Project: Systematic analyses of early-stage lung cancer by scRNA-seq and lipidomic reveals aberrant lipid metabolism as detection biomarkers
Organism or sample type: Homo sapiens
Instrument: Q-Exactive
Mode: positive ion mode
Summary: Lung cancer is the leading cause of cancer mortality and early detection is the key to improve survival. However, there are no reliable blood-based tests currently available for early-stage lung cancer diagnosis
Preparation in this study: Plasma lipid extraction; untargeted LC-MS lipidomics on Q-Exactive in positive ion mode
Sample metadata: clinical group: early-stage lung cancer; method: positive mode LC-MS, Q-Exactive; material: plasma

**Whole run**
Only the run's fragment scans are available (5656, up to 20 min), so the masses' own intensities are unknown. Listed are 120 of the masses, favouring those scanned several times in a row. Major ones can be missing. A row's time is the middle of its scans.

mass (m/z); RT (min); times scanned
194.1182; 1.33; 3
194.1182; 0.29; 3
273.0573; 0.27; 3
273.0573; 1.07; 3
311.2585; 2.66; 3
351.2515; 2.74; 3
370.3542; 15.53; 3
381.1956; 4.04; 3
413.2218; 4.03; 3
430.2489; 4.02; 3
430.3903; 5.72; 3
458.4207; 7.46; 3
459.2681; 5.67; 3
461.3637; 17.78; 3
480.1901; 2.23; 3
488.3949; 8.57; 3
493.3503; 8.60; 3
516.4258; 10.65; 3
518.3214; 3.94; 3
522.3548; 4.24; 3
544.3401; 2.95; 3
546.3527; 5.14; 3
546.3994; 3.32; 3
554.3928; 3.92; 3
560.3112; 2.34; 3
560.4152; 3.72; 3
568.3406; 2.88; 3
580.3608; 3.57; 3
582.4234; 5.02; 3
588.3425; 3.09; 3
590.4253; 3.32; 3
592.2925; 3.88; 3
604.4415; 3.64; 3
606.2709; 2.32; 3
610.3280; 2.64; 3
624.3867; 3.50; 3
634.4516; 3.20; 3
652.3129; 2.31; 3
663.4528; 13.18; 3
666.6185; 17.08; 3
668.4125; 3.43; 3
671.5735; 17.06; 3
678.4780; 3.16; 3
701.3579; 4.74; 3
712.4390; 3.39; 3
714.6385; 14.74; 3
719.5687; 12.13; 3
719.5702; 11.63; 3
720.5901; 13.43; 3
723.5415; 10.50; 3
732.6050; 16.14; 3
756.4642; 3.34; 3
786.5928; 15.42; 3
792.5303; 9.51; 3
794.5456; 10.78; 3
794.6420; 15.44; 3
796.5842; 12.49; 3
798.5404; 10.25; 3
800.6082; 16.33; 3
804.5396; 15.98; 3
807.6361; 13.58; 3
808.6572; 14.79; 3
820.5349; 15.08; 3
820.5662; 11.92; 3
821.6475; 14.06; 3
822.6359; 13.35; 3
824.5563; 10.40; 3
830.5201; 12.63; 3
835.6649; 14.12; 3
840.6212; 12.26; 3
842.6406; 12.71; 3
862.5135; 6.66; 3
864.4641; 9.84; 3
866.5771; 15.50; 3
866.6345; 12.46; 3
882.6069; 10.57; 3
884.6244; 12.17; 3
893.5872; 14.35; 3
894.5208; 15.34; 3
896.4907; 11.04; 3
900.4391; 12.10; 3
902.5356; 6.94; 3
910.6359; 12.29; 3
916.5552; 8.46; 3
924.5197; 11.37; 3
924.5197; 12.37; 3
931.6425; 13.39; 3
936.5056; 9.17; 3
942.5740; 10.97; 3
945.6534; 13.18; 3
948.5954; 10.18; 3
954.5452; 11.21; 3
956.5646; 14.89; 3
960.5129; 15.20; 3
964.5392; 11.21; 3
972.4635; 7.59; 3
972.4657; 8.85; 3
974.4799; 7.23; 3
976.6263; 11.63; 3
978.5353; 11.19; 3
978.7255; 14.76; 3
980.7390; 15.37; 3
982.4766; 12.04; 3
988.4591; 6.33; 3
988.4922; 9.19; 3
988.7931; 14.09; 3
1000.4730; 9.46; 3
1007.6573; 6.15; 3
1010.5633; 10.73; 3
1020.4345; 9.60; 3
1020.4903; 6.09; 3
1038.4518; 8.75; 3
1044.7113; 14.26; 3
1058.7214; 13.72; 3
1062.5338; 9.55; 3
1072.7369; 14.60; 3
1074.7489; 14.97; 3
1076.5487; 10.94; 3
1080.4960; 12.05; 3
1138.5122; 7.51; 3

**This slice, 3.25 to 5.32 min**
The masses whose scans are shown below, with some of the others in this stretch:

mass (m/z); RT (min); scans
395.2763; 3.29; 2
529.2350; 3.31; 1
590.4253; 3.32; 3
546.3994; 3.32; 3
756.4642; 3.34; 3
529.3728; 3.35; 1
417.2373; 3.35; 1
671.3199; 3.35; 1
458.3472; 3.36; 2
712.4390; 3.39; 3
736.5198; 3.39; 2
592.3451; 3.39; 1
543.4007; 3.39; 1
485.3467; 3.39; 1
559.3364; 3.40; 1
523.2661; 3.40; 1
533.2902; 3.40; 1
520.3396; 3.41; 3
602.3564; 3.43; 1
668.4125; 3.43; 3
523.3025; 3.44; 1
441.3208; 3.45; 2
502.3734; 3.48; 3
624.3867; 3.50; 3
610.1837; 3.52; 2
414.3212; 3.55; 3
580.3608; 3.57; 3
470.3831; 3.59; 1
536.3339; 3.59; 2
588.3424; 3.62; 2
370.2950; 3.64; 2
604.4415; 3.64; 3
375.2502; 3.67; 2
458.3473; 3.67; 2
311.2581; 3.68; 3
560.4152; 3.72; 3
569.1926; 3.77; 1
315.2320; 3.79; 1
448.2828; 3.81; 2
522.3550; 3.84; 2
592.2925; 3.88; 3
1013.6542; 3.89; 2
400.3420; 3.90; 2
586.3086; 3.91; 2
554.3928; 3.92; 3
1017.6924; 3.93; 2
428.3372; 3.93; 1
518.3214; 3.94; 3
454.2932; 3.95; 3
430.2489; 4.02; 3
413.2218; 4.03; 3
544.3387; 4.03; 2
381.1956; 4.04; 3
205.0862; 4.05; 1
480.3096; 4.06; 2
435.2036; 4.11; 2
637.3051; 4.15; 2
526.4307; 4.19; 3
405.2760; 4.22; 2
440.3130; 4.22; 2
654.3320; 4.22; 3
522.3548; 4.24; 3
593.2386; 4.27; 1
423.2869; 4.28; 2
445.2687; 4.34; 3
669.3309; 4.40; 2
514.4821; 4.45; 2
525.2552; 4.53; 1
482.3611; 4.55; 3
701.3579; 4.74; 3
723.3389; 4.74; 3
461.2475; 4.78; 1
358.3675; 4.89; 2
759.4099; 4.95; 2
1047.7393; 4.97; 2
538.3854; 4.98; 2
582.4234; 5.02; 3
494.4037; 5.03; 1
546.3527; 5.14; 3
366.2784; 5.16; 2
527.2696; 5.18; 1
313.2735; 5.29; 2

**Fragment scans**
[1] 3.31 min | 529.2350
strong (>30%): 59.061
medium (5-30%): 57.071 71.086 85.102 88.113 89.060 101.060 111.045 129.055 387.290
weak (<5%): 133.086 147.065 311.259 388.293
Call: Small ions: 89.060 C4H9O2+, 88.113 C5H14N+, 85.102 C6H13+, 71.086 C5H11+, 59.061 C2H7N2+, 57.071 C4H9+. Ranked ion formulas (unconfirmed): C19H37N4O13+, score 0.11.

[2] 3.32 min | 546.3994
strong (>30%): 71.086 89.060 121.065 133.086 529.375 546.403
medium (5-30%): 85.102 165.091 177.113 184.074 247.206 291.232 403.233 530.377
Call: Tentatively CCCCCCCCCc1ccc(OCCOCCOCCOCCOCCOCCOCCO)cc1 (C29H52O8, [M+NH4]+). Class: Phenol ethers.
Peak formulas, by exact mass: 71.086 C5H11+ | 85.102 C6H13+ | 121.065 C8H9O+ | 165.091 C10H13O2+ | 247.206 C17H27O+ | 291.232 C19H31O2+ | 403.233 C20H35O8+ | 529.375 C29H53O8+ | 546.403 C29H56NO8+ (precursor)
Structure candidates for C29H52O8 [M+NH4]+, most likely first: 0.55 CCCCCCCCCc1ccc(OCCOCCOCCOCCOCCOCCOCCO)cc1 | 0.09 CCCCCCC(C)(C)c1ccc(OCCOCCOCCOCCOCCOCCOCCO)cc1 | 0.04 CCC(C)CCC(CC)c1ccc(OCCOCCOCCOCCOCCOCCOCCO)cc1 | 0.32 something else

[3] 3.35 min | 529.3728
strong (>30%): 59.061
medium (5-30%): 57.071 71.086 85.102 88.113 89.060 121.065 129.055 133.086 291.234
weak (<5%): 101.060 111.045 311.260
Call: Elutes with scan 2, and the two masses fit one molecule, C29H52O8, as [M+NH4]+ there and [M+H]+ here. That would make the ion C29H53O8+.

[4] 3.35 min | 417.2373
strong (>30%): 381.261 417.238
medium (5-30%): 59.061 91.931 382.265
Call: Mass differences fit HCl to 381.261. Small ions: 59.061 C2H7N2+.

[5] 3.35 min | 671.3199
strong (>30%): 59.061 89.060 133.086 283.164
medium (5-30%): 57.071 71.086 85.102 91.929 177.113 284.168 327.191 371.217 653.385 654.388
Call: Small ions: 89.060 C4H9O2+, 85.102 C6H13+, 71.086 C5H11+, 59.061 C2H7N2+, 57.071 C4H9+.

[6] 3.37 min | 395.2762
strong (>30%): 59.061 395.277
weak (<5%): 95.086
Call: The ion is C21H40NaO5+. This ion alone may not settle the call.

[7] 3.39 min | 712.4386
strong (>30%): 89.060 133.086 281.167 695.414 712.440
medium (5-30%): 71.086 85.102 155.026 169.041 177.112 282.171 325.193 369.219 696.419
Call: Mass differences fit NH3 to 695.414. Ranked ion formulas (unconfirmed): C36H62N3O11+, score 0.53; C34H67NO12P+, score 0.15. Top candidate: [M+NH4]+ of C36H58N2O11. Assuming C36H62N3O11+: peaks explained: 695.414 C36H59N2O11+, 369.219 C22H29N2O3+, 325.193 C20H25N2O2+, 281.167 C18H21N2O+, 177.112 C8H17O4+, 133.086 C6H13O3+, 89.060 C4H9O2+, 85.102 C6H13+, 71.086 C5H11+.

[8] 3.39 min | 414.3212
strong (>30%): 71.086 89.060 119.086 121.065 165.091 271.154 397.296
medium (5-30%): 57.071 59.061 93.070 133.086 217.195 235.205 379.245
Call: Ion C23H44NO5+, likely [M+NH4]+ of C23H40O5; structure open. A better scan would help confirm this.
Peak formulas, by exact mass: 57.071 C4H9+ | 71.086 C5H11+ | 93.070 C7H9+ | 119.086 C9H11+ | 121.065 C8H9O+ | 165.091 C10H13O2+ | 217.195 C16H25+ | 235.205 C16H27O+ | 271.154 C14H23O5+ | 397.296 C23H41O5+

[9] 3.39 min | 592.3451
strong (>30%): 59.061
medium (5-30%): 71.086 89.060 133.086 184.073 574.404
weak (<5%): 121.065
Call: Small ions: 89.060 C4H9O2+, 71.086 C5H11+, 59.061 C2H7N2+.

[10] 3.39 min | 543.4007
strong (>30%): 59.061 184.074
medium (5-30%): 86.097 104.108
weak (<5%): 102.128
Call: Small ions: 104.108 C5H14NO+, 86.097 C5H12N+, 59.061 C2H7N2+.

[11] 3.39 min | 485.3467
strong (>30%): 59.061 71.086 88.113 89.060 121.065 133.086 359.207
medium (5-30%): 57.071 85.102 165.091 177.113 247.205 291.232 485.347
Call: Tentatively CCCCCCCCCc1ccc(OCCOCCOCCOCCOCCOCCO)cc1 or a related isomer (C27H48O7, [M+H]+). Class: Phenol ethers.
Peak formulas, by exact mass: 57.071 C4H9+ | 71.086 C5H11+ | 85.102 C6H13+ | 121.065 C8H9O+ | 165.091 C10H13O2+ | 247.205 C17H27O+ | 291.232 C19H31O2+ | 359.207 C18H31O7+ | 485.347 C27H49O7+ (precursor)
Structure candidates for C27H48O7 [M+H]+, most likely first: 0.32 CCCCCCCCCc1ccc(OCCOCCOCCOCCOCCOCCO)cc1 | 0.12 CCCCCCC(C)(C)c1ccc(OCCOCCOCCOCCOCCOCCO)cc1 | 0.04 CCC(C)CCC(CC)c1ccc(OCCOCCOCCOCCOCCOCCO)cc1 | 0.52 something else

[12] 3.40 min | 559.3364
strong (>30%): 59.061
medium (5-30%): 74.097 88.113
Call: Small ions: 88.113 C5H14N+, 74.097 C4H12N+, 59.061 C2H7N2+.

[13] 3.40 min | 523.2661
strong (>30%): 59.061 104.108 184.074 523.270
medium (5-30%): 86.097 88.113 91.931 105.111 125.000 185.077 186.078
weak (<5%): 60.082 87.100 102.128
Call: Small ions: 104.108 C5H14NO+, 88.113 C5H14N+, 86.097 C5H12N+, 59.061 C2H7N2+.

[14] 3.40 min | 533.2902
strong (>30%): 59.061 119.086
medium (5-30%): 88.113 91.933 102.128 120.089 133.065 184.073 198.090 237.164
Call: Small ions: 119.086 C9H11+, 102.128 C6H16N+, 88.113 C5H14N+, 59.061 C2H7N2+.

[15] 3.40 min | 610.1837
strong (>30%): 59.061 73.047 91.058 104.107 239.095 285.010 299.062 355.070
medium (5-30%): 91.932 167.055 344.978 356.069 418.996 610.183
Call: Likely siloxane background ion.

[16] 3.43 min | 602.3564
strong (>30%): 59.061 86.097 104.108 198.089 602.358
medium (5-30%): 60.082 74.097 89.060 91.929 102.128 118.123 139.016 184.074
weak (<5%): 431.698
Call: Small ions: 118.123 C6H16NO+, 104.108 C5H14NO+, 102.128 C6H16N+, 89.060 C4H9O2+, 86.097 C5H12N+, 74.097 C4H12N+, 60.082 C3H10N+, 59.061 C2H7N2+.

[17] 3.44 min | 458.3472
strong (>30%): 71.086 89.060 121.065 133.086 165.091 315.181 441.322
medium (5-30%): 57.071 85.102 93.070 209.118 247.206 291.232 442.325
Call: Ion C25H48NO6+, likely [M+NH4]+ of C25H44O6; structure open. Class: Benzene and substituted derivatives.
Peak formulas, by exact mass: 57.071 C4H9+ | 71.086 C5H11+ | 85.102 C6H13+ | 93.070 C7H9+ | 121.065 C8H9O+ | 165.091 C10H13O2+ | 209.118 C12H17O3+ | 247.206 C17H27O+ | 315.181 C16H27O6+ | 441.322 C25H45O6+
Structure candidates for C25H44O6 [M+NH4]+, most likely first: 0.28 CCCCCCC(C)(C)c1ccc(OCCOCCOCCOCCOCCO)cc1 | 0.14 CCCCCCCCCc1ccc(OCCOCCOCCOCCOCCO)cc1 | 0.58 something else

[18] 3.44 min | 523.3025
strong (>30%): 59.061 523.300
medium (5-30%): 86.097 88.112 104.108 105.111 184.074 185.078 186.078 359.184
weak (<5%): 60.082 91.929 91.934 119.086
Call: Appears at about the same time as scan 11, and together they fit one molecule, C27H48O7, as [M+H]+ there and [M+K]+ here. Going by this scan only: Small ions: 104.108 C5H14NO+, 88.112 C5H14N+, 86.097 C5H12N+, 59.061 C2H7N2+.

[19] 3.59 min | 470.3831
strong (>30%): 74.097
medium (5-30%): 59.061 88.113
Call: Small ions: 88.113 C5H14N+, 74.097 C4H12N+, 59.061 C2H7N2+.

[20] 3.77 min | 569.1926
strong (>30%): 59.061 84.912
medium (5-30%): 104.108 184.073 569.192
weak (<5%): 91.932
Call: Small ions: 104.108 C5H14NO+, 59.061 C2H7N2+.

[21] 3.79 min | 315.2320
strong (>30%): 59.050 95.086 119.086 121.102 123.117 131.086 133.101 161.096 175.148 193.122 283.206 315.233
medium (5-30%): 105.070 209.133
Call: Ion C21H31O2+, likely [M+H]+ of C21H30O2; structure open.
Peak formulas, by exact mass: 59.050 C3H7O+ | 95.086 C7H11+ | 105.070 C8H9+ | 119.086 C9H11+ | 121.102 C9H13+ | 123.117 C9H15+ | 131.086 C10H11+ | 133.101 C10H13+ | 161.096 C11H13O+ | 175.148 C13H19+ | 193.122 C12H17O2+ | 283.206 C20H27O+ | 315.233 C21H31O2+ (precursor)
Structure candidates, most likely first: 0.13 COC(=O)C=C(C)C=CC=C(C)C=CC1C(C)=CCCC1(C)C as [M+H]+ (in silico) | 0.05 COC(=O)C=C(C)C=CC=C(C)C=CC1C(C)C(O)CCC1(C)C as [M+H-H2O]+ | 0.04 COC(C)C1=C(C=CC(C)=CC=CC(C)=CC=O)C(C)(C)CC1 as [M+H]+ | 0.78 something else

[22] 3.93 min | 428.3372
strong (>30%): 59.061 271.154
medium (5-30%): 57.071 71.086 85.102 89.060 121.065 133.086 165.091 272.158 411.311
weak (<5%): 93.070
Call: Ion C24H46NO5+, likely [M+NH4]+ of C24H42O5; structure open.
Peak formulas, by exact mass: 57.071 C4H9+ | 71.086 C5H11+ | 85.102 C6H13+ | 93.070 C7H9+ | 121.065 C8H9O+ | 165.091 C10H13O2+ | 271.154 C14H23O5+ | 411.311 C24H43O5+

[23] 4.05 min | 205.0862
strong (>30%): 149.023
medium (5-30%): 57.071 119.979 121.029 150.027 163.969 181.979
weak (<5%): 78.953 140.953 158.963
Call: Tentatively Monobutyl phthalate, CCCCOC(=O)c1ccccc1C(=O)O or a related isomer (C12H14O4, [M+H-H2O]+). Class: Benzene and substituted derivatives.
Peak formulas, by exact mass: 57.071 C4H9+ | 121.029 C7H5O2+ | 149.023 C8H5O3+
Structure candidates for C12H14O4 [M+H-H2O]+, most likely first: 0.21 Monobutyl phthalate, CCCCOC(=O)c1ccccc1C(=O)O | 0.79 something else

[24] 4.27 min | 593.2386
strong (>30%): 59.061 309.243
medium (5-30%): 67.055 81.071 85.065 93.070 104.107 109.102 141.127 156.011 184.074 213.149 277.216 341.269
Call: Small ions: 109.102 C8H13+, 104.107 C5H14NO+, 93.070 C7H9+, 81.071 C6H9+, 67.055 C5H7+, 59.061 C2H7N2+. Ranked ion formulas (unconfirmed): C21H41N2O17+, score 0.15.

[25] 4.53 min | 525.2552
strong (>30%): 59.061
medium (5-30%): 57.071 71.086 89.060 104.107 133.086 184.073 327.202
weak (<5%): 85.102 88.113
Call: Small ions: 104.107 C5H14NO+, 89.060 C4H9O2+, 71.086 C5H11+, 59.061 C2H7N2+, 57.071 C4H9+.

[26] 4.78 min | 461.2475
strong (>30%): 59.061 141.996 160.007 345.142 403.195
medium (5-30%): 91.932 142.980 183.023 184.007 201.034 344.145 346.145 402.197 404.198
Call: Small ions: 59.061 C2H7N2+. Ranked ion formulas (unconfirmed): C25H37N2O4S+, score 0.15.

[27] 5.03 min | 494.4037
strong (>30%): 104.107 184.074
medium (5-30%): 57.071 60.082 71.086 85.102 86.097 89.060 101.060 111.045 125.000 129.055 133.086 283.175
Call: Small ions: 104.107 C5H14NO+, 89.060 C4H9O2+, 86.097 C5H12N+, 85.102 C6H13+, 71.086 C5H11+, 60.082 C3H10N+, 57.071 C4H9+.

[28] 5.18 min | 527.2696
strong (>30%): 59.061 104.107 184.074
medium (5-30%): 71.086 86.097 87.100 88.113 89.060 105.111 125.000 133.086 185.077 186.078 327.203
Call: Small ions: 104.107 C5H14NO+, 89.060 C4H9O2+, 88.113 C5H14N+, 86.097 C5H12N+, 71.086 C5H11+, 59.061 C2H7N2+.

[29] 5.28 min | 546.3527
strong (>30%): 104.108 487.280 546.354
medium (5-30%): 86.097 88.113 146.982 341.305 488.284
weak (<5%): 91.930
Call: Ion C26H54NNaO7P+, likely [M+Na]+ of C26H54NO7P; structure open. Class: Glycerophospholipids.
Peak formulas, by exact mass: 86.097 C5H12N+ | 88.113 C5H14N+ | 104.108 C5H14NO+ | 146.982 C2H5NaO4P+ | 341.305 C21H41O3+ | 487.280 C23H45NaO7P+ | 546.354 C26H54NNaO7P+ (precursor)

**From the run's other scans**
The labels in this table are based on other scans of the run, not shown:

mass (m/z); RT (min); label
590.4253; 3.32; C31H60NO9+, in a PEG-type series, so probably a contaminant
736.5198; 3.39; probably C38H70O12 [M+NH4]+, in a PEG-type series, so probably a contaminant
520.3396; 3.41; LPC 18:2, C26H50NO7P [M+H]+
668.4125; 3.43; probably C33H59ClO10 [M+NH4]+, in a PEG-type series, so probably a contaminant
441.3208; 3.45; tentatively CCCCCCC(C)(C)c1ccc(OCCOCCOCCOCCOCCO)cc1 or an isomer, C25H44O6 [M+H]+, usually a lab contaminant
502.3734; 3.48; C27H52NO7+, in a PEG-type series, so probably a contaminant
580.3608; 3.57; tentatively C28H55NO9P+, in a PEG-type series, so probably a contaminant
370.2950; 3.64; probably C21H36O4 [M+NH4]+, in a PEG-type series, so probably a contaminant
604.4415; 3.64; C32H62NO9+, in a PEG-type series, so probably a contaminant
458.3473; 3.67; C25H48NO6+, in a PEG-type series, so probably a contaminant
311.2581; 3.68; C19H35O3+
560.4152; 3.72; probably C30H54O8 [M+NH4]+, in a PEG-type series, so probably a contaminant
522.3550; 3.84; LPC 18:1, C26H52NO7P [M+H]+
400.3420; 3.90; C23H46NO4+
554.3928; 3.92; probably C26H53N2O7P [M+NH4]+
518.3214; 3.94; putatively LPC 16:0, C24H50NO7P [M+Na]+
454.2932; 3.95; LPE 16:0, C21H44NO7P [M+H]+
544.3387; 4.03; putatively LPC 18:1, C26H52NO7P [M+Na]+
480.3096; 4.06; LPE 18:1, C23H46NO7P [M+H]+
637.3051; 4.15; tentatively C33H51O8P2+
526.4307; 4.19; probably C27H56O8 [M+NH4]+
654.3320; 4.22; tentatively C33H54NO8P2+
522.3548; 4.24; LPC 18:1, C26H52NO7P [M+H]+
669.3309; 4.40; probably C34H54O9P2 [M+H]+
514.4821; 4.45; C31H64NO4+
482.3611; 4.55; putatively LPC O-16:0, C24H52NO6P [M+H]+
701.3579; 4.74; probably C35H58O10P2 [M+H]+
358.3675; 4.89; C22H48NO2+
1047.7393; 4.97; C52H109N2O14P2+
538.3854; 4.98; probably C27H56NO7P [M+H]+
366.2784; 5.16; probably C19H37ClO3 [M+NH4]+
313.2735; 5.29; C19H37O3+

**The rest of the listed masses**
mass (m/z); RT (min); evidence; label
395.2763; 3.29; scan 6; probably C21H40NaO5+
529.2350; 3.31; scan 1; unknown
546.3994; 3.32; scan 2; tentatively CCCCCCCCCc1ccc(OCCOCCOCCOCCOCCOCCOCCO)cc1, C29H52O8 [M+NH4]+, usually a lab contaminant
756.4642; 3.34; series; probably an ethoxylated polymer, in a series with steps of C2H4O
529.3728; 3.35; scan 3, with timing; probably [M+H]+ of the molecule that gives 546.3994 (tentatively CCCCCCCCCc1ccc(OCCOCCOCCOCCOCCOCCOCCO)cc1), usually a lab contaminant
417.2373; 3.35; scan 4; unknown
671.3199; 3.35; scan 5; unknown
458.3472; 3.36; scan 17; probably C25H44O6 [M+NH4]+, in a PEG-type series, so probably a contaminant
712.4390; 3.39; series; probably an ethoxylated polymer, in a series with steps of C2H4O
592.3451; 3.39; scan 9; unknown
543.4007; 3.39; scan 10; unknown
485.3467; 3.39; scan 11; tentatively CCCCCCCCCc1ccc(OCCOCCOCCOCCOCCOCCO)cc1 or an isomer, C27H48O7 [M+H]+, usually a lab contaminant
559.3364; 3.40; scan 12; unknown
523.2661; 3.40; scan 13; unknown
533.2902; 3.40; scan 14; unknown
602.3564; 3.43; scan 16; unknown
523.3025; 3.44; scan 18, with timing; probably [M+K]+ of the molecule that gives 485.3467 (tentatively CCCCCCCCCc1ccc(OCCOCCOCCOCCOCCOCCO)cc1 or an isomer), usually a lab contaminant
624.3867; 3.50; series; probably an ethoxylated polymer, in a series with steps of C2H4O
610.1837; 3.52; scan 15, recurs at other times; probably a siloxane background ion (perhaps background, or a peak's tail)
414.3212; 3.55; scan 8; probably C23H40O5 [M+NH4]+, in a PEG-type series, so probably a contaminant
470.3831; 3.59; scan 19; unknown
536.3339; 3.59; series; probably an ethoxylated polymer, in a series with steps of C2H4O
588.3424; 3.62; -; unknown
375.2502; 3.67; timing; probably [M+Na]+ of the molecule that gives 370.2950 (C21H36O4), in a PEG-type series, so probably a contaminant
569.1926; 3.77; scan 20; unknown
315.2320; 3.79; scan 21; probably C21H30O2 [M+H]+
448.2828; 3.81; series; probably an ethoxylated polymer, in a series with steps of C2H4O
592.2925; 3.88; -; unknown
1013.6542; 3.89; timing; probably [2M+Na]+ of the molecule that gives 518.3214 (putatively LPC 16:0)
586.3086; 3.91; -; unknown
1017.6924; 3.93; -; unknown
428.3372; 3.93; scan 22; probably C24H42O5 [M+NH4]+
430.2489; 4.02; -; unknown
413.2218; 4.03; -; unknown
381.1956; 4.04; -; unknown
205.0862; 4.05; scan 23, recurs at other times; tentatively Monobutyl phthalate or an isomer, C12H14O4 [M+H-H2O]+, usually a lab contaminant (perhaps background, or a peak's tail)
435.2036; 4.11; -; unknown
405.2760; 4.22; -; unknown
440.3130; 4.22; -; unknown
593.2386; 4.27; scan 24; unknown
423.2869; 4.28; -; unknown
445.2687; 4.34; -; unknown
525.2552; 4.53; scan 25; unknown
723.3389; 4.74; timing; probably [M+Na]+ of the molecule that gives 701.3579 (C35H58O10P2)
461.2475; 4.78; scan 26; unknown
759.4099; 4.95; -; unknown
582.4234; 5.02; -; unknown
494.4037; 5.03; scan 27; unknown
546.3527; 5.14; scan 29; probably C26H54NO7P [M+Na]+
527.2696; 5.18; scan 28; unknown

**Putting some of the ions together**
- At 3.32 min, 2 masses probably come from one molecule, tentatively CCCCCCCCCc1ccc(OCCOCCOCCOCCOCCOCCOCCO)cc1 (C29H52O8), usually a lab contaminant: 546.3994 [M+NH4]+ and 529.3728 [M+H]+.
- At 3.39 min, 2 masses probably come from one molecule, tentatively CCCCCCCCCc1ccc(OCCOCCOCCOCCOCCOCCO)cc1 or an isomer (C27H48O7), usually a lab contaminant: 485.3467 [M+H]+ and 523.3025 [M+K]+.
- At 3.64 min, 2 masses probably come from one molecule, C21H36O4, in a PEG-type series, so probably a contaminant: 370.2950 [M+NH4]+ and 375.2502 [M+Na]+.
- At 3.94 min, 2 masses probably come from one molecule, putatively LPC 16:0 (C24H50NO7P): 518.3214 [M+Na]+ and 1013.6542 [2M+Na]+.
- At 4.74 min, 2 masses probably come from one molecule, C35H58O10P2: 701.3579 [M+H]+ and 723.3389 [M+Na]+.